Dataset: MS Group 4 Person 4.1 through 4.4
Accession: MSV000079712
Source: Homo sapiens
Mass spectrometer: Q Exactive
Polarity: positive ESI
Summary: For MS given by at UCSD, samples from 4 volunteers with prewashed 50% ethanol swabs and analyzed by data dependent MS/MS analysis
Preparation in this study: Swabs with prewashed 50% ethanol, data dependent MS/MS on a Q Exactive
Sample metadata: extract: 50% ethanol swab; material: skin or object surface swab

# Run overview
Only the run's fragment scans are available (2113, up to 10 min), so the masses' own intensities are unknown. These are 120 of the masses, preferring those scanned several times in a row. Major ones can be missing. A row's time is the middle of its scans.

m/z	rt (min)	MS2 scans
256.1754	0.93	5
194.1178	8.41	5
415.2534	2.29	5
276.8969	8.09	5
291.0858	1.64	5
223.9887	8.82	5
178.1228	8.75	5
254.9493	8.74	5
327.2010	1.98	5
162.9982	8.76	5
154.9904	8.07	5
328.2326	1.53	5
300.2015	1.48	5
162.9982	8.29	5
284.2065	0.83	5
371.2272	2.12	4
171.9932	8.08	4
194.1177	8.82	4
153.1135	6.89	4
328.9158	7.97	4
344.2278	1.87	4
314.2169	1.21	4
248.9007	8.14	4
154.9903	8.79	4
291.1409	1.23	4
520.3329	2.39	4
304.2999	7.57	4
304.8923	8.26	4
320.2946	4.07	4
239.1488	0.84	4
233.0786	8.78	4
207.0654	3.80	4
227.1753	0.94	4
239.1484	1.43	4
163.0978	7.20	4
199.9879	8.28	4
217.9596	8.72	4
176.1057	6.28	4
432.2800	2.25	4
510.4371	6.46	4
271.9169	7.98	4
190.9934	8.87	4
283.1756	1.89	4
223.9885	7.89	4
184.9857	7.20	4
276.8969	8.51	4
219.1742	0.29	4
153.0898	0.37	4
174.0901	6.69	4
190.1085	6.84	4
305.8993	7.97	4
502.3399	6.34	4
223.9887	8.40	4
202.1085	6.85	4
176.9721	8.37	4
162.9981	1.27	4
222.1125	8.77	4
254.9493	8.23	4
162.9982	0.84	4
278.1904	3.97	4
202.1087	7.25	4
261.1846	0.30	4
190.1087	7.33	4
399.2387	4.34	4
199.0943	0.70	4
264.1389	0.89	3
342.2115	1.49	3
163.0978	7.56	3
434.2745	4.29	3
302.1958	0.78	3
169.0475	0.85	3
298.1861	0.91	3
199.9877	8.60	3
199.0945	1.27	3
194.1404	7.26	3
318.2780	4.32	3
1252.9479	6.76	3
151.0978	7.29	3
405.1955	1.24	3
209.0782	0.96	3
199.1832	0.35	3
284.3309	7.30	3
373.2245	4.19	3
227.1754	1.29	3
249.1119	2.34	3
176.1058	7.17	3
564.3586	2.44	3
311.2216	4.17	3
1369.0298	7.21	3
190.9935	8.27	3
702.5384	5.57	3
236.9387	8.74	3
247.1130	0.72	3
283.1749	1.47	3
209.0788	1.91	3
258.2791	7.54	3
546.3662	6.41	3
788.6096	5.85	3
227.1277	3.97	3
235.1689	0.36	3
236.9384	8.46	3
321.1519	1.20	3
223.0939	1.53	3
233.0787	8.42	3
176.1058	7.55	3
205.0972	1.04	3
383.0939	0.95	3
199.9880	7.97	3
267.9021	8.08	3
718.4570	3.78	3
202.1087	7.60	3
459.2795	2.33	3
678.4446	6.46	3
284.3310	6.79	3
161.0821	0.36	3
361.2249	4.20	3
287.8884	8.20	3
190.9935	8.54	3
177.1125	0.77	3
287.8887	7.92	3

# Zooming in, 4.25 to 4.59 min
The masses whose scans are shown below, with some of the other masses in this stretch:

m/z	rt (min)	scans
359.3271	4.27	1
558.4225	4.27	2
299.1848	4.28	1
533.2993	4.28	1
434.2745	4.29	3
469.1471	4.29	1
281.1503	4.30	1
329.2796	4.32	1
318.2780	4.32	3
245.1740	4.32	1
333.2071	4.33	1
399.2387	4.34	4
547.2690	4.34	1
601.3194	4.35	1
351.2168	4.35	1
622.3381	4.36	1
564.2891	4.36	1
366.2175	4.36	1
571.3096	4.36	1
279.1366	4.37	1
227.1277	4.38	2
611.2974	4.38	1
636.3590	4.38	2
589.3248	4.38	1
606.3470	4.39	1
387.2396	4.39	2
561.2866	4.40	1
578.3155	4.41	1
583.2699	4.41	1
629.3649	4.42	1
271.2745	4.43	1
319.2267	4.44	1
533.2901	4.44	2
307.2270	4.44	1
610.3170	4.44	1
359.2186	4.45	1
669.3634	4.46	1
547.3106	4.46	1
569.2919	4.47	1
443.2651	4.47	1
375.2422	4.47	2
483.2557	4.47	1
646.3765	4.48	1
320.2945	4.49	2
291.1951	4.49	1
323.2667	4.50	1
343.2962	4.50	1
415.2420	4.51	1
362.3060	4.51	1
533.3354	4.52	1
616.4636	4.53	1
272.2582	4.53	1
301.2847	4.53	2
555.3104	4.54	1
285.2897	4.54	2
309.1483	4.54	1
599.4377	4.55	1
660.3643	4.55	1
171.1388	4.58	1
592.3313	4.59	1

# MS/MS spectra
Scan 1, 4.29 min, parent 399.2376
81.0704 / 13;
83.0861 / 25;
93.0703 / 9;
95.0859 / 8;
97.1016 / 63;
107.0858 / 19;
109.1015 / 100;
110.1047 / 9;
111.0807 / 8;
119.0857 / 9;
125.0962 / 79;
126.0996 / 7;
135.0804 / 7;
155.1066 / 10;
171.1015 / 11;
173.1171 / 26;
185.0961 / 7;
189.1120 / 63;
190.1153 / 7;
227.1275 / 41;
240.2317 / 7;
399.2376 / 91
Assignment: The ion is C21H35O7+.
Fragment ions:
  m/z 399.2376 C21H35O7+ (precursor)
  m/z 227.1275 C12H19O4+
  m/z 189.1120 C9H17O4+
  m/z 185.0961 C13H13O+
  m/z 173.1171 C9H17O3+
  m/z 171.1015 C9H15O3+
  m/z 155.1066 C9H15O2+
  m/z 135.0804 C9H11O+
  m/z 125.0962 C8H13O+
  m/z 119.0857 C9H11+
  m/z 111.0807 C7H11O+
  m/z 109.1015 C8H13+
  m/z 107.0858 C8H11+
  m/z 97.1016 C7H13+
  m/z 95.0859 C7H11+
  m/z 93.0703 C7H9+
  m/z 83.0861 C6H11+
  m/z 81.0704 C6H9+

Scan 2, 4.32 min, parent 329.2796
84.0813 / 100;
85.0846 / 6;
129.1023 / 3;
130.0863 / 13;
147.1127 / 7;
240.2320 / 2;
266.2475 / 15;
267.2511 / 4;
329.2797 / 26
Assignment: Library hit: Lauroyl Lysine; C18H36N2O3; [M+H]+; C(CCCCCCCC)CCC(=O)NCCCCC(N)C(=O)O. Ambiguous: Lys-C12:0 fits too.
Fragment ions:
  m/z 329.2797 C18H37N2O3+ (precursor)
  m/z 266.2475 C17H32NO+
  m/z 147.1127 C6H15N2O2+
  m/z 130.0863 C6H12NO2+
  m/z 129.1023 C6H13N2O+
  m/z 84.0813 C5H10N+

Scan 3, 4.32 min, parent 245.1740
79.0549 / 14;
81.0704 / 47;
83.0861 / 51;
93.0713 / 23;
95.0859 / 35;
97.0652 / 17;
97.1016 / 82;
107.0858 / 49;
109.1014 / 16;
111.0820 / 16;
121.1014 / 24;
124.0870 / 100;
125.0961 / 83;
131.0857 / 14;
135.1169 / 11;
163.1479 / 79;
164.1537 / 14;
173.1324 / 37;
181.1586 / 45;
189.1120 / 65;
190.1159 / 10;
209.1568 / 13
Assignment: Precursor loses C4H8 to 189.1120, CH2O2 + H2O to 181.1586. Small ions: 124.0870 C6H10N3+, 109.1014 C8H13+, 97.1016 C7H13+, 97.0652 C6H9O+, 95.0859 C7H11+, 83.0861 C6H11+, 81.0704 C6H9+. No confident formula. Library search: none.

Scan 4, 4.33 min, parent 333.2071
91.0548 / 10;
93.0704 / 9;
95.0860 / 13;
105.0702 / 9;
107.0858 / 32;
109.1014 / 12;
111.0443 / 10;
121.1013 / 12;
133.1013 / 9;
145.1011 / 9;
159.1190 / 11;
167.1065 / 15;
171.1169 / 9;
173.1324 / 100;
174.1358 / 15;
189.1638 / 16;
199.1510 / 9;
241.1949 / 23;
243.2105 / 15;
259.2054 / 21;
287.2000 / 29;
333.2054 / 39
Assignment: Likely formula C20H28O4 ([M+H]+, ion C20H29O4+).
Ranked candidates for C20H28O4 [M+H]+:
  Gibberellin A12, C=C1CC23CC1CCC2C1(C)CCCC(C)(C(=O)O)C1C3C(=O)O, p=0.19
  something else, p=0.81
Fragment ions:
  m/z 333.2054 C20H29O4+ (precursor)
  m/z 287.2000 C19H27O2+
  m/z 259.2054 C18H27O+
  m/z 243.2105 C18H27+
  m/z 241.1949 C18H25+
  m/z 189.1638 C14H21+
  m/z 173.1324 C13H17+
  m/z 171.1169 C13H15+
  m/z 167.1065 C10H15O2+
  m/z 145.1011 C11H13+
  m/z 121.1013 C9H13+
  m/z 111.0443 C6H7O2+
  m/z 109.1014 C8H13+
  m/z 107.0858 C8H11+
  m/z 105.0702 C8H9+
  m/z 95.0860 C7H11+
  m/z 93.0704 C7H9+
  m/z 91.0548 C7H7+

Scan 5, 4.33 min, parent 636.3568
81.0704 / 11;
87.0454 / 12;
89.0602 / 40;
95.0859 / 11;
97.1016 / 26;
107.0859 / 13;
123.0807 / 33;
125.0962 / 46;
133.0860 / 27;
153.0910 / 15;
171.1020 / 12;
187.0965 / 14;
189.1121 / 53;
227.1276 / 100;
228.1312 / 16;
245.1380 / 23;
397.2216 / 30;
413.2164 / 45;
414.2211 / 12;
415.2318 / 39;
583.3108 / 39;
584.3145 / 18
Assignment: Likely formula C30H50O13 ([M+NH4]+, ion C30H54NO13+).
Fragment ions:
  m/z 583.3108 C30H47O11+
  m/z 415.2318 C21H35O8+
  m/z 413.2164 C21H33O8+
  m/z 397.2216 C21H33O7+
  m/z 245.1380 C12H21O5+
  m/z 227.1276 C12H19O4+
  m/z 189.1121 C9H17O4+
  m/z 187.0965 C9H15O4+
  m/z 171.1020 C9H15O3+
  m/z 153.0910 C9H13O2+
  m/z 125.0962 C8H13O+
  m/z 123.0807 C8H11O+
  m/z 107.0859 C8H11+
  m/z 97.1016 C7H13+
  m/z 95.0859 C7H11+
  m/z 89.0602 C4H9O2+
  m/z 81.0704 C6H9+

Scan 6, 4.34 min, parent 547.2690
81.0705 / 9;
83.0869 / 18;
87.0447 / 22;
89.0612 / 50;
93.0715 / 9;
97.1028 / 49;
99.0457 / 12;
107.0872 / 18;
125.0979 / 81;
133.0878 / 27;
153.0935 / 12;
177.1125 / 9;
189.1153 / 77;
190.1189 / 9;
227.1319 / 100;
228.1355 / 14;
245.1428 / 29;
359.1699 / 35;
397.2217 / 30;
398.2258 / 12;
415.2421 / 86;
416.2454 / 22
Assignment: Small ions: 87.0447 C4H7O2+, 81.0705 C6H9+. No confident formula. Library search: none.

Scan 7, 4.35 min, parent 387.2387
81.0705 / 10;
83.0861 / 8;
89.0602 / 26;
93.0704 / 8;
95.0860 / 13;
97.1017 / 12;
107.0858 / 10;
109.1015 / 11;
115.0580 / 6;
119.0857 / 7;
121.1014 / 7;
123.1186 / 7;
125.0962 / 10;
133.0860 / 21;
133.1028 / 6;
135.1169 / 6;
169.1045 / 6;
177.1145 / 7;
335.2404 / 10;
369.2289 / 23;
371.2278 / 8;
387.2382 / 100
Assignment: Precursor loses H2O to 369.2289. Formula candidates: C20H35O7+, score 0.62. If right, neutral C20H34O7, [M+H]+. If C20H35O7+: peaks explained: 369.2289 C20H33O6+, 135.1169 C10H15+, 125.0962 C8H13O+, 121.1014 C9H13+, 119.0857 C9H11+, 109.1015 C8H13+, 107.0858 C8H11+, 97.1017 C7H13+, 95.0860 C7H11+, 93.0704 C7H9+, 89.0602 C4H9O2+, 83.0861 C6H11+, 81.0705 C6H9+. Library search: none.

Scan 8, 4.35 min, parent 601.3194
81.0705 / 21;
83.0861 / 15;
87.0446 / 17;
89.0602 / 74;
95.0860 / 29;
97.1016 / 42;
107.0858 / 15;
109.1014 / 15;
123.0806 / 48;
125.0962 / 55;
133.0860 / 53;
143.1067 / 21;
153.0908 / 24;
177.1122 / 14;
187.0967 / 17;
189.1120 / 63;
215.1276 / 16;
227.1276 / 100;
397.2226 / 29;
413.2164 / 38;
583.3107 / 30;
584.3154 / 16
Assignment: Precursor loses H2O to 583.3107. Formula candidates: C30H49O12+, score 0.52; C28H50NaO12+, score 0.18; C34H49O7S+, score 0.11. If right, neutral C30H48O12, [M+H]+. If C30H49O12+: peaks explained: 583.3107 C30H47O11+, 413.2164 C21H33O8+, 397.2226 C21H33O7+, 227.1276 C12H19O4+, 215.1276 C11H19O4+, 189.1120 C9H17O4+, 187.0967 C9H15O4+, 153.0908 C9H13O2+, 143.1067 C8H15O2+, 125.0962 C8H13O+, 123.0806 C8H11O+, 109.1014 C8H13+, 107.0858 C8H11+, 97.1016 C7H13+, 95.0860 C7H11+, 89.0602 C4H9O2+, 87.0446 C4H7O2+, 83.0861 C6H11+, 81.0705 C6H9+. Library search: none.

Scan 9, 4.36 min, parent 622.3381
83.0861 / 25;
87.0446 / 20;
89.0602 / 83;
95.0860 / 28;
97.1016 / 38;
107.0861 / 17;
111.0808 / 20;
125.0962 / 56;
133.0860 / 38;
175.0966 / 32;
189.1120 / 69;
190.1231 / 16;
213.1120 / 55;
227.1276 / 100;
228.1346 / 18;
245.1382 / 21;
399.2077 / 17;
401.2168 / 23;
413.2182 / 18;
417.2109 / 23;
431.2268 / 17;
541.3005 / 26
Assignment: Small ions: 111.0808 C7H11O+, 107.0861 C8H11+, 97.1016 C7H13+, 95.0860 C7H11+, 89.0602 C4H9O2+, 87.0446 C4H7O2+, 83.0861 C6H11+. No confident formula. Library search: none.

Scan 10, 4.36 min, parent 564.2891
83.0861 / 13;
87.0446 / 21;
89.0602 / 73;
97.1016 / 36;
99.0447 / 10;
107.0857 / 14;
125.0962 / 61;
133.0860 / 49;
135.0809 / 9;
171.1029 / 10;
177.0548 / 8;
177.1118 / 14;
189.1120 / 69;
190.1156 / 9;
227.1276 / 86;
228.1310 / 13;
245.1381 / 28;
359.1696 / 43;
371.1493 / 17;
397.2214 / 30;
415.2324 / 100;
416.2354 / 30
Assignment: Small ions: 135.0809 C9H11O+, 107.0857 C8H11+, 99.0447 C5H7O2+, 97.1016 C7H13+, 89.0602 C4H9O2+, 87.0446 C4H7O2+, 83.0861 C6H11+. No confident formula. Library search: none.

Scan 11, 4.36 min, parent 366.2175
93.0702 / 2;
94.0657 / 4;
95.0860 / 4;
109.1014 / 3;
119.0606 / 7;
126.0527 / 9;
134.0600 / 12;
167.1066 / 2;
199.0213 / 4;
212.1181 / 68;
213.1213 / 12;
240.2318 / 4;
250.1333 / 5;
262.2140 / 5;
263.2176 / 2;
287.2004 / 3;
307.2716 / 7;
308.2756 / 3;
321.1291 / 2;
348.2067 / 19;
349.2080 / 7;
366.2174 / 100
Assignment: Likely formula C22H27N3O2 ([M+H]+, ion C22H28N3O2+). Likely class: Benzene and substituted derivatives.
Fragment ions:
  m/z 366.2174 C22H28N3O2+ (precursor)
  m/z 348.2067 C22H26N3O+
  m/z 250.1333 C16H16N3+
  m/z 212.1181 C13H14N3+
  m/z 134.0600 C8H8NO+
  m/z 119.0606 C7H7N2+
  m/z 109.1014 C8H13+
  m/z 95.0860 C7H11+
  m/z 94.0657 C6H8N+

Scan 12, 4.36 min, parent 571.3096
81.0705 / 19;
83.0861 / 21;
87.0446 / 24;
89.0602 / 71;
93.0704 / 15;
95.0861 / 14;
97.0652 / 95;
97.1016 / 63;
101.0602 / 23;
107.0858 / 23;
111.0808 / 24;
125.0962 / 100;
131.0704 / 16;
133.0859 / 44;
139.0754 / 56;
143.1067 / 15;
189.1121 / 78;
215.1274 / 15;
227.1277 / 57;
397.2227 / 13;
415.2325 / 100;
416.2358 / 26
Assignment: Likely formula C29H46O11 ([M+H]+, ion C29H47O11+).
Fragment ions:
  m/z 415.2325 C21H35O8+
  m/z 397.2227 C21H33O7+
  m/z 227.1277 C12H19O4+
  m/z 215.1274 C11H19O4+
  m/z 189.1121 C9H17O4+
  m/z 143.1067 C8H15O2+
  m/z 139.0754 C8H11O2+
  m/z 131.0704 C6H11O3+
  m/z 125.0962 C8H13O+
  m/z 111.0808 C7H11O+
  m/z 107.0858 C8H11+
  m/z 101.0602 C5H9O2+
  m/z 97.1016 C7H13+
  m/z 97.0652 C6H9O+
  m/z 95.0861 C7H11+
  m/z 93.0704 C7H9+
  m/z 89.0602 C4H9O2+
  m/z 87.0446 C4H7O2+
  m/z 83.0861 C6H11+
  m/z 81.0705 C6H9+

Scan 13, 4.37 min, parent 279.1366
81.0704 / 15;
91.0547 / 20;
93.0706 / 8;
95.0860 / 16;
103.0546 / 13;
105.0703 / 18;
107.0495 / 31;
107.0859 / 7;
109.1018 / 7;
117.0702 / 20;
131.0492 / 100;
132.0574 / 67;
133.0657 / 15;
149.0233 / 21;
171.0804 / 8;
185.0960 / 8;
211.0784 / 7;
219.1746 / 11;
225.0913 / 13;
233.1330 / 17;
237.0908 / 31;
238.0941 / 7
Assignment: Precursor loses C3H6 to 237.0908, CH2O2 to 233.1330. Formula candidates: C19H19O2+, score 0.58; C11H23N2O4S+, score 0.24. If C19H19O2+: assigned product ions: 237.0908 C16H13O2+, 233.1330 C18H17+, 225.0913 C15H13O2+, 185.0960 C13H13O+, 171.0804 C12H11O+, 133.0657 C9H9O+, 131.0492 C9H7O+, 117.0702 C9H9+, 109.1018 C8H13+, 107.0859 C8H11+, 107.0495 C7H7O+, 105.0703 C8H9+, 103.0546 C8H7+, 95.0860 C7H11+, 93.0706 C7H9+, 91.0547 C7H7+, 81.0704 C6H9+. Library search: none.

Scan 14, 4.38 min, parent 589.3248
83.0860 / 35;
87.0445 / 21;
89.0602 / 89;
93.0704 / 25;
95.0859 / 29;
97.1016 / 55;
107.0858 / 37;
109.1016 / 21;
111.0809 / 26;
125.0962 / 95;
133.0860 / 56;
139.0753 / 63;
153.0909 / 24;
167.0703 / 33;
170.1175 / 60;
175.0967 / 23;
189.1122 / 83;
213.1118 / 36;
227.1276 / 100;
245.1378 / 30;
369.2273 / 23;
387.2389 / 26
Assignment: Tentative composition C29H49O12+. This ion alone may not settle the call.
Fragment ions:
  m/z 387.2389 C20H35O7+
  m/z 369.2273 C20H33O6+
  m/z 245.1378 C12H21O5+
  m/z 227.1276 C12H19O4+
  m/z 213.1118 C11H17O4+
  m/z 189.1122 C9H17O4+
  m/z 175.0967 C8H15O4+
  m/z 167.0703 C9H11O3+
  m/z 153.0909 C9H13O2+
  m/z 139.0753 C8H11O2+
  m/z 125.0962 C8H13O+
  m/z 111.0809 C7H11O+
  m/z 109.1016 C8H13+
  m/z 107.0858 C8H11+
  m/z 97.1016 C7H13+
  m/z 95.0859 C7H11+
  m/z 93.0704 C7H9+
  m/z 89.0602 C4H9O2+
  m/z 87.0445 C4H7O2+
  m/z 83.0860 C6H11+

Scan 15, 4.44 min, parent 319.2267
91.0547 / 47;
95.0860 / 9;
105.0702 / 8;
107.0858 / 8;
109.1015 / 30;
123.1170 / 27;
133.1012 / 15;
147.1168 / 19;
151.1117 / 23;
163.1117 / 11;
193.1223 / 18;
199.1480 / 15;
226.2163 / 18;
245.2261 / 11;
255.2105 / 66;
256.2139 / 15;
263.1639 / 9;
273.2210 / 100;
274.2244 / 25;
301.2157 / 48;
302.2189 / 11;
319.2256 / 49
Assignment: The ion is C20H31O3+. Likely class: Prenol lipids.
Fragment ions:
  m/z 319.2256 C20H31O3+ (precursor)
  m/z 301.2157 C20H29O2+
  m/z 273.2210 C19H29O+
  m/z 263.1639 C16H23O3+
  m/z 255.2105 C19H27+
  m/z 245.2261 C18H29+
  m/z 199.1480 C15H19+
  m/z 193.1223 C12H17O2+
  m/z 163.1117 C11H15O+
  m/z 151.1117 C10H15O+
  m/z 147.1168 C11H15+
  m/z 123.1170 C9H15+
  m/z 109.1015 C8H13+
  m/z 107.0858 C8H11+
  m/z 105.0702 C8H9+
  m/z 95.0860 C7H11+
  m/z 91.0547 C7H7+

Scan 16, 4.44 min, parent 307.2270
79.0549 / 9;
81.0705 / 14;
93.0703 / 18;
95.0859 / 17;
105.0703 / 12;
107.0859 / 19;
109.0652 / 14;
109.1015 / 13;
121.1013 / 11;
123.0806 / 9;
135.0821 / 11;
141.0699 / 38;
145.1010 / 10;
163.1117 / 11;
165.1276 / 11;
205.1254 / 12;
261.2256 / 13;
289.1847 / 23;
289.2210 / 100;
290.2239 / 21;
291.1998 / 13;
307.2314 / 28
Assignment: The ion is C19H31O3+.

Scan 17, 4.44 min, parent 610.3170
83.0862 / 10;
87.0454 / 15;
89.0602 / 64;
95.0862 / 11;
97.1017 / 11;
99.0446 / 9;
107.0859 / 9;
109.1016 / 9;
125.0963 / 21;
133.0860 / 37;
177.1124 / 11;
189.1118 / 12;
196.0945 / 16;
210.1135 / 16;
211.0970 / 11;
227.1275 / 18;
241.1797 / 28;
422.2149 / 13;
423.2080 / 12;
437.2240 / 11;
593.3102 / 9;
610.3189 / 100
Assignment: Small ions: 125.0963 C8H13O+, 109.1016 C8H13+, 107.0859 C8H11+, 99.0446 C5H7O2+, 97.1017 C7H13+, 95.0862 C7H11+, 89.0602 C4H9O2+, 83.0862 C6H11+. No confident formula. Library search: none.

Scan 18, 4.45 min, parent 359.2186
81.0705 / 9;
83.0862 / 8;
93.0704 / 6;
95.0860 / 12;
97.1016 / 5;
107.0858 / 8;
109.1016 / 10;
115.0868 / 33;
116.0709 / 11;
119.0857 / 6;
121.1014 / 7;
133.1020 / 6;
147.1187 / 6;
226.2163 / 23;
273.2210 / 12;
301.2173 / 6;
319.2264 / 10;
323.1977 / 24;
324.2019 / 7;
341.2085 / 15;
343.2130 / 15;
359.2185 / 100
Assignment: Likely formula C20H32O4 ([M+Na]+, ion C20H32NaO4+).
Ranked candidates for C20H32O4 [M+Na]+:
  Prostaglandin A1, CCCCCC(O)C=CC1C=CC(=O)C1CCCCCCC(=O)O, p=0.25
  something else, p=0.75
Fragment ions:
  m/z 359.2185 C20H32NaO4+ (precursor)
  m/z 341.2085 C20H30NaO3+
  m/z 301.2173 C20H29O2+
  m/z 273.2210 C19H29O+
  m/z 121.1014 C9H13+
  m/z 119.0857 C9H11+
  m/z 109.1016 C8H13+
  m/z 107.0858 C8H11+
  m/z 97.1016 C7H13+
  m/z 95.0860 C7H11+
  m/z 93.0704 C7H9+
  m/z 83.0862 C6H11+
  m/z 81.0705 C6H9+

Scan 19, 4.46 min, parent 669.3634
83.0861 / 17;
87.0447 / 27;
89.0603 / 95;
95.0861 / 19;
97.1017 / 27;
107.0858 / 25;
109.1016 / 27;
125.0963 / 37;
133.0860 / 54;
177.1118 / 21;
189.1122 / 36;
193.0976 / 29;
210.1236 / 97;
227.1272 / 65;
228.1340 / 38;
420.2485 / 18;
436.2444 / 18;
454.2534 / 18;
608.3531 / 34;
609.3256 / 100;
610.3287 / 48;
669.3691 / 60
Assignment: Small ions: 125.0963 C8H13O+, 109.1016 C8H13+, 107.0858 C8H11+, 97.1017 C7H13+, 95.0861 C7H11+, 89.0603 C4H9O2+, 87.0447 C4H7O2+, 83.0861 C6H11+. No confident formula. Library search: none.

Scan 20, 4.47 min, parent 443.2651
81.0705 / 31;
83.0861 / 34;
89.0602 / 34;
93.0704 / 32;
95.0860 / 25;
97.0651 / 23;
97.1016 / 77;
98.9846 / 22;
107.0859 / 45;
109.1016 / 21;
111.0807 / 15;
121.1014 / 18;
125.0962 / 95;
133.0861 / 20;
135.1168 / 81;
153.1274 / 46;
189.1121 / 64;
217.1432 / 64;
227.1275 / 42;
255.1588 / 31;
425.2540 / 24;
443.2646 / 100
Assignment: The ion is C23H39O8+. Possibly formed in the source.
Fragment ions:
  m/z 443.2646 C23H39O8+ (precursor)
  m/z 425.2540 C23H37O7+
  m/z 255.1588 C14H23O4+
  m/z 227.1275 C12H19O4+
  m/z 217.1432 C11H21O4+
  m/z 189.1121 C9H17O4+
  m/z 153.1274 C10H17O+
  m/z 135.1168 C10H15+
  m/z 125.0962 C8H13O+
  m/z 121.1014 C9H13+
  m/z 111.0807 C7H11O+
  m/z 109.1016 C8H13+
  m/z 107.0859 C8H11+
  m/z 97.1016 C7H13+
  m/z 97.0651 C6H9O+
  m/z 95.0860 C7H11+
  m/z 93.0704 C7H9+
  m/z 89.0602 C4H9O2+
  m/z 83.0861 C6H11+
  m/z 81.0705 C6H9+

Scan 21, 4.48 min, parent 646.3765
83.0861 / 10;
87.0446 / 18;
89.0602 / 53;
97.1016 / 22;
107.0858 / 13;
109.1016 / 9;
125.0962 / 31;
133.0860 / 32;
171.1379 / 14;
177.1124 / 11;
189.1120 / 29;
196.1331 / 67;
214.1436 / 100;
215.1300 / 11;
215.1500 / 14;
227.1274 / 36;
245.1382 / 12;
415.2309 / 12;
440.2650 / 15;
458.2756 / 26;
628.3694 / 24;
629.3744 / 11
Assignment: Likely formula C32H55NO12 ([M+H]+, ion C32H56NO12+).
Fragment ions:
  m/z 628.3694 C32H54NO11+
  m/z 458.2756 C23H40NO8+
  m/z 440.2650 C23H38NO7+
  m/z 245.1382 C12H21O5+
  m/z 227.1274 C12H19O4+
  m/z 215.1300 C14H17NO+•
  m/z 214.1436 C11H20NO3+
  m/z 196.1331 C11H18NO2+
  m/z 189.1120 C9H17O4+
  m/z 171.1379 C10H19O2+
  m/z 125.0962 C8H13O+
  m/z 109.1016 C8H13+
  m/z 107.0858 C8H11+
  m/z 97.1016 C7H13+
  m/z 89.0602 C4H9O2+
  m/z 87.0446 C4H7O2+
  m/z 83.0861 C6H11+

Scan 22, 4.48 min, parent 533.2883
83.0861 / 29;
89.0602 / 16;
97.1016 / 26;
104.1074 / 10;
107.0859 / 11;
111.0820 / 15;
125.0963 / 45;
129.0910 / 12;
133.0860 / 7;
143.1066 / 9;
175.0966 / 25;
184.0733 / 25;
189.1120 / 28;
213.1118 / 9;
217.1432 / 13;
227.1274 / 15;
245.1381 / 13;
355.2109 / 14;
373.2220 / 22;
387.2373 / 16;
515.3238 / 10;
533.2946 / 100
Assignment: Small ions: 125.0963 C8H13O+, 107.0859 C8H11+, 104.1074 C5H14NO+, 97.1016 C7H13+, 89.0602 C4H9O2+, 83.0861 C6H11+. Formula candidates: C25H45N2O8S+, score 0.08. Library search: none.

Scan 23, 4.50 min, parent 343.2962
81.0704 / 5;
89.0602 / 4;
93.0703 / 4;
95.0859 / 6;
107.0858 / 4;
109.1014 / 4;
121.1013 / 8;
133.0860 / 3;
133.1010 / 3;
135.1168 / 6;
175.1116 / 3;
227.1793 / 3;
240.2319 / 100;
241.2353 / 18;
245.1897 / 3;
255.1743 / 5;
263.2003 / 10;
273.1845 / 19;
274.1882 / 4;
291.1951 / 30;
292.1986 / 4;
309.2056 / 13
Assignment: The ion is C19H39N2O3+.
Fragment ions:
  m/z 240.2319 C15H30NO+
  m/z 135.1168 C10H15+
  m/z 121.1013 C9H13+
  m/z 109.1014 C8H13+
  m/z 107.0858 C8H11+
  m/z 95.0859 C7H11+
  m/z 93.0703 C7H9+
  m/z 81.0704 C6H9+

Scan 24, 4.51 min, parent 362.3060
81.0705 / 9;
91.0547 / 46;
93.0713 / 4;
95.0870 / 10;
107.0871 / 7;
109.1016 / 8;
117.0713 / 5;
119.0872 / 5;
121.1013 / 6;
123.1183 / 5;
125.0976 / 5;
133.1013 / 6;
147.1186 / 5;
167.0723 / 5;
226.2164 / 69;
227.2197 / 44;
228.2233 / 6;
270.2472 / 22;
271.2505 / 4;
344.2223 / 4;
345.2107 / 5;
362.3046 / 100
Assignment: Tentative composition C23H40NO2+.
Fragment ions:
  m/z 362.3046 C23H40NO2+ (precursor)
  m/z 226.2164 C14H28NO+
  m/z 121.1013 C9H13+
  m/z 109.1016 C8H13+
  m/z 91.0547 C7H7+
  m/z 81.0705 C6H9+

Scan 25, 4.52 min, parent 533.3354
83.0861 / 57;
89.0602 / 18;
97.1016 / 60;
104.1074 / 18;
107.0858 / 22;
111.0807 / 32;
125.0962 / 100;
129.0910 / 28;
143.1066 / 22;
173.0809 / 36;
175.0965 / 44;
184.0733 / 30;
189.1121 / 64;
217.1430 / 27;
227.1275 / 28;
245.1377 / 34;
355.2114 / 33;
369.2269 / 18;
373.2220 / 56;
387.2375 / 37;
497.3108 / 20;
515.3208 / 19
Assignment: Small ions: 125.0962 C8H13O+, 111.0807 C7H11O+, 107.0858 C8H11+, 104.1074 C5H14NO+, 97.1016 C7H13+, 89.0602 C4H9O2+, 83.0861 C6H11+. Formula candidates: C26H50N2O7P+, score 0.12. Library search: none.

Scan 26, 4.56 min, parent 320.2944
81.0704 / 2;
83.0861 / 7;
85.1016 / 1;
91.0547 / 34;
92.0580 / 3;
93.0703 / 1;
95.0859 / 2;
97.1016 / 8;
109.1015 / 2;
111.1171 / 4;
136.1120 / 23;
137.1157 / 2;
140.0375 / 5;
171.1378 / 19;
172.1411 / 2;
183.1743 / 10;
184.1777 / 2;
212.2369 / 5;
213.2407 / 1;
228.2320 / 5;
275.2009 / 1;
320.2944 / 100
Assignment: The ion is C21H38NO+. Likely class: Benzene and substituted derivatives.
Ranked candidates for C21H38NO [M]+:
  benzyl-(2-hydroxydodecyl)-dimethylazanium, CCCCCCCCCCC(O)C[N+](C)(C)Cc1ccccc1, p=0.13
  CCCCCCCCCCCC(O)[N+](C)(C)Cc1ccccc1 (in silico), p=0.03
  something else, p=0.84
Fragment ions:
  m/z 320.2944 C21H38NO+ (precursor)
  m/z 228.2320 C14H30NO+
  m/z 212.2369 C14H30N+
  m/z 183.1743 C12H23O+
  m/z 136.1120 C9H14N+
  m/z 111.1171 C8H15+
  m/z 109.1015 C8H13+
  m/z 97.1016 C7H13+
  m/z 95.0859 C7H11+
  m/z 91.0547 C7H7+
  m/z 83.0861 C6H11+
  m/z 81.0704 C6H9+

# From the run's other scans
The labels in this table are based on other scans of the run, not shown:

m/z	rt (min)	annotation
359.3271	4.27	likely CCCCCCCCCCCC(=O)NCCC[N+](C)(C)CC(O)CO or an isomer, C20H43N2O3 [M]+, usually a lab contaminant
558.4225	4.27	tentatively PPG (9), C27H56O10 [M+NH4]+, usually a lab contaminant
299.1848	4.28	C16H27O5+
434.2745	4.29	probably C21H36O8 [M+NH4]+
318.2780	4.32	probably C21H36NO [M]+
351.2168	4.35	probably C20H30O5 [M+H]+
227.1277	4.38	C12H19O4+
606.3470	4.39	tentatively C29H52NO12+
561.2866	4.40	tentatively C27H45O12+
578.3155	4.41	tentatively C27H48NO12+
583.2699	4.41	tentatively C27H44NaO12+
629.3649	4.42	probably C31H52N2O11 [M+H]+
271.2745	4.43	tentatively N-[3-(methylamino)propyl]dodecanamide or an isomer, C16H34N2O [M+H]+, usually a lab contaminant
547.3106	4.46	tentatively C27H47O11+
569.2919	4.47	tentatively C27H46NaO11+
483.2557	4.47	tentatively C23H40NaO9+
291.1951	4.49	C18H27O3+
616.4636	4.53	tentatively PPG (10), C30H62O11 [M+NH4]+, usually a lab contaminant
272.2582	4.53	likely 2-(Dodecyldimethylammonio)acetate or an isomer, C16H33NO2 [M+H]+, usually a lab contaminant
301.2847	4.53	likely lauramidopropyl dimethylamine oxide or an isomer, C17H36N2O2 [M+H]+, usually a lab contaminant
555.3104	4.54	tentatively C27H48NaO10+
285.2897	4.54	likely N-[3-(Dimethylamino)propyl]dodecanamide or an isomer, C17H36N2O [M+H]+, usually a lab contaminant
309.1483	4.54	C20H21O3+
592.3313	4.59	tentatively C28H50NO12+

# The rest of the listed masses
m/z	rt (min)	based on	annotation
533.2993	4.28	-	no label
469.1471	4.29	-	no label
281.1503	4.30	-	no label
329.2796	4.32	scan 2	putatively Lauroyl Lysine or an isomer, C18H36N2O3 [M+H]+
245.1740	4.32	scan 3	no label
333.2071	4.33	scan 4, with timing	probably [M+H-H2O]+ of the molecule that gives 351.2168 (C20H30O5)
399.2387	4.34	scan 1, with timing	probably [M+H-H2O]+ of the molecule that gives 434.2745 (C21H36O8)
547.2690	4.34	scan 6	no label
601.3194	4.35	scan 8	no label
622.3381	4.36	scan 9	no label
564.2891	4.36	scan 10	no label
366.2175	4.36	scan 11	probably C22H27N3O2 [M+H]+
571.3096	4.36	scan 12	probably C29H46O11 [M+H]+
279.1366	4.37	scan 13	no label
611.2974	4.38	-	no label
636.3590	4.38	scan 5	probably C30H50O13 [M+NH4]+
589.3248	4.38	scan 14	tentatively C29H49O12+
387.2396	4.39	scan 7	no label
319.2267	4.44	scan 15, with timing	probably [M+H-H2O]+ of the molecule that gives 359.2186 (C20H32O4)
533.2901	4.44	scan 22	no label
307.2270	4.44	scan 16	probably C19H31O3+
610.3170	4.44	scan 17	no label
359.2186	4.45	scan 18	probably C20H32O4 [M+Na]+
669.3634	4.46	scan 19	no label
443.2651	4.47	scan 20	C23H39O8+
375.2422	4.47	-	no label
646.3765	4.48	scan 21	probably C32H55NO12 [M+H]+
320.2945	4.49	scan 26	C21H38NO+
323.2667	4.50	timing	probably [M+Na]+ of the molecule that gives 301.2847 (likely lauramidopropyl dimethylamine oxide or an isomer), usually a lab contaminant
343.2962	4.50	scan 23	C19H39N2O3+
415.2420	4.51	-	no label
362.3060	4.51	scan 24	tentatively C23H40NO2+
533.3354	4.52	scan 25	no label
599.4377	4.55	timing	probably [M+H]+ of the molecule that gives 616.4636 (tentatively PPG (10)), usually a lab contaminant
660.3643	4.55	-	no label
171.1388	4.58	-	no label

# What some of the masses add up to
- At 4.29 min, 2 masses probably come from one molecule, C21H36O8: 434.2745 [M+NH4]+ and 399.2387 [M+H-H2O]+.
- At 4.35 min, 2 masses probably come from one molecule, C20H30O5: 351.2168 [M+H]+ and 333.2071 [M+H-H2O]+.
- At 4.45 min, 2 masses probably come from one molecule, C20H32O4: 359.2186 [M+Na]+ and 319.2267 [M+H-H2O]+.
- At 4.53 min, 2 masses probably come from one molecule, tentatively PPG (10) (C30H62O11), usually a lab contaminant: 616.4636 [M+NH4]+ and 599.4377 [M+H]+.
- At 4.53 min, 2 masses probably come from one molecule, likely lauramidopropyl dimethylamine oxide or an isomer (C17H36N2O2), usually a lab contaminant: 301.2847 [M+H]+ and 323.2667 [M+Na]+.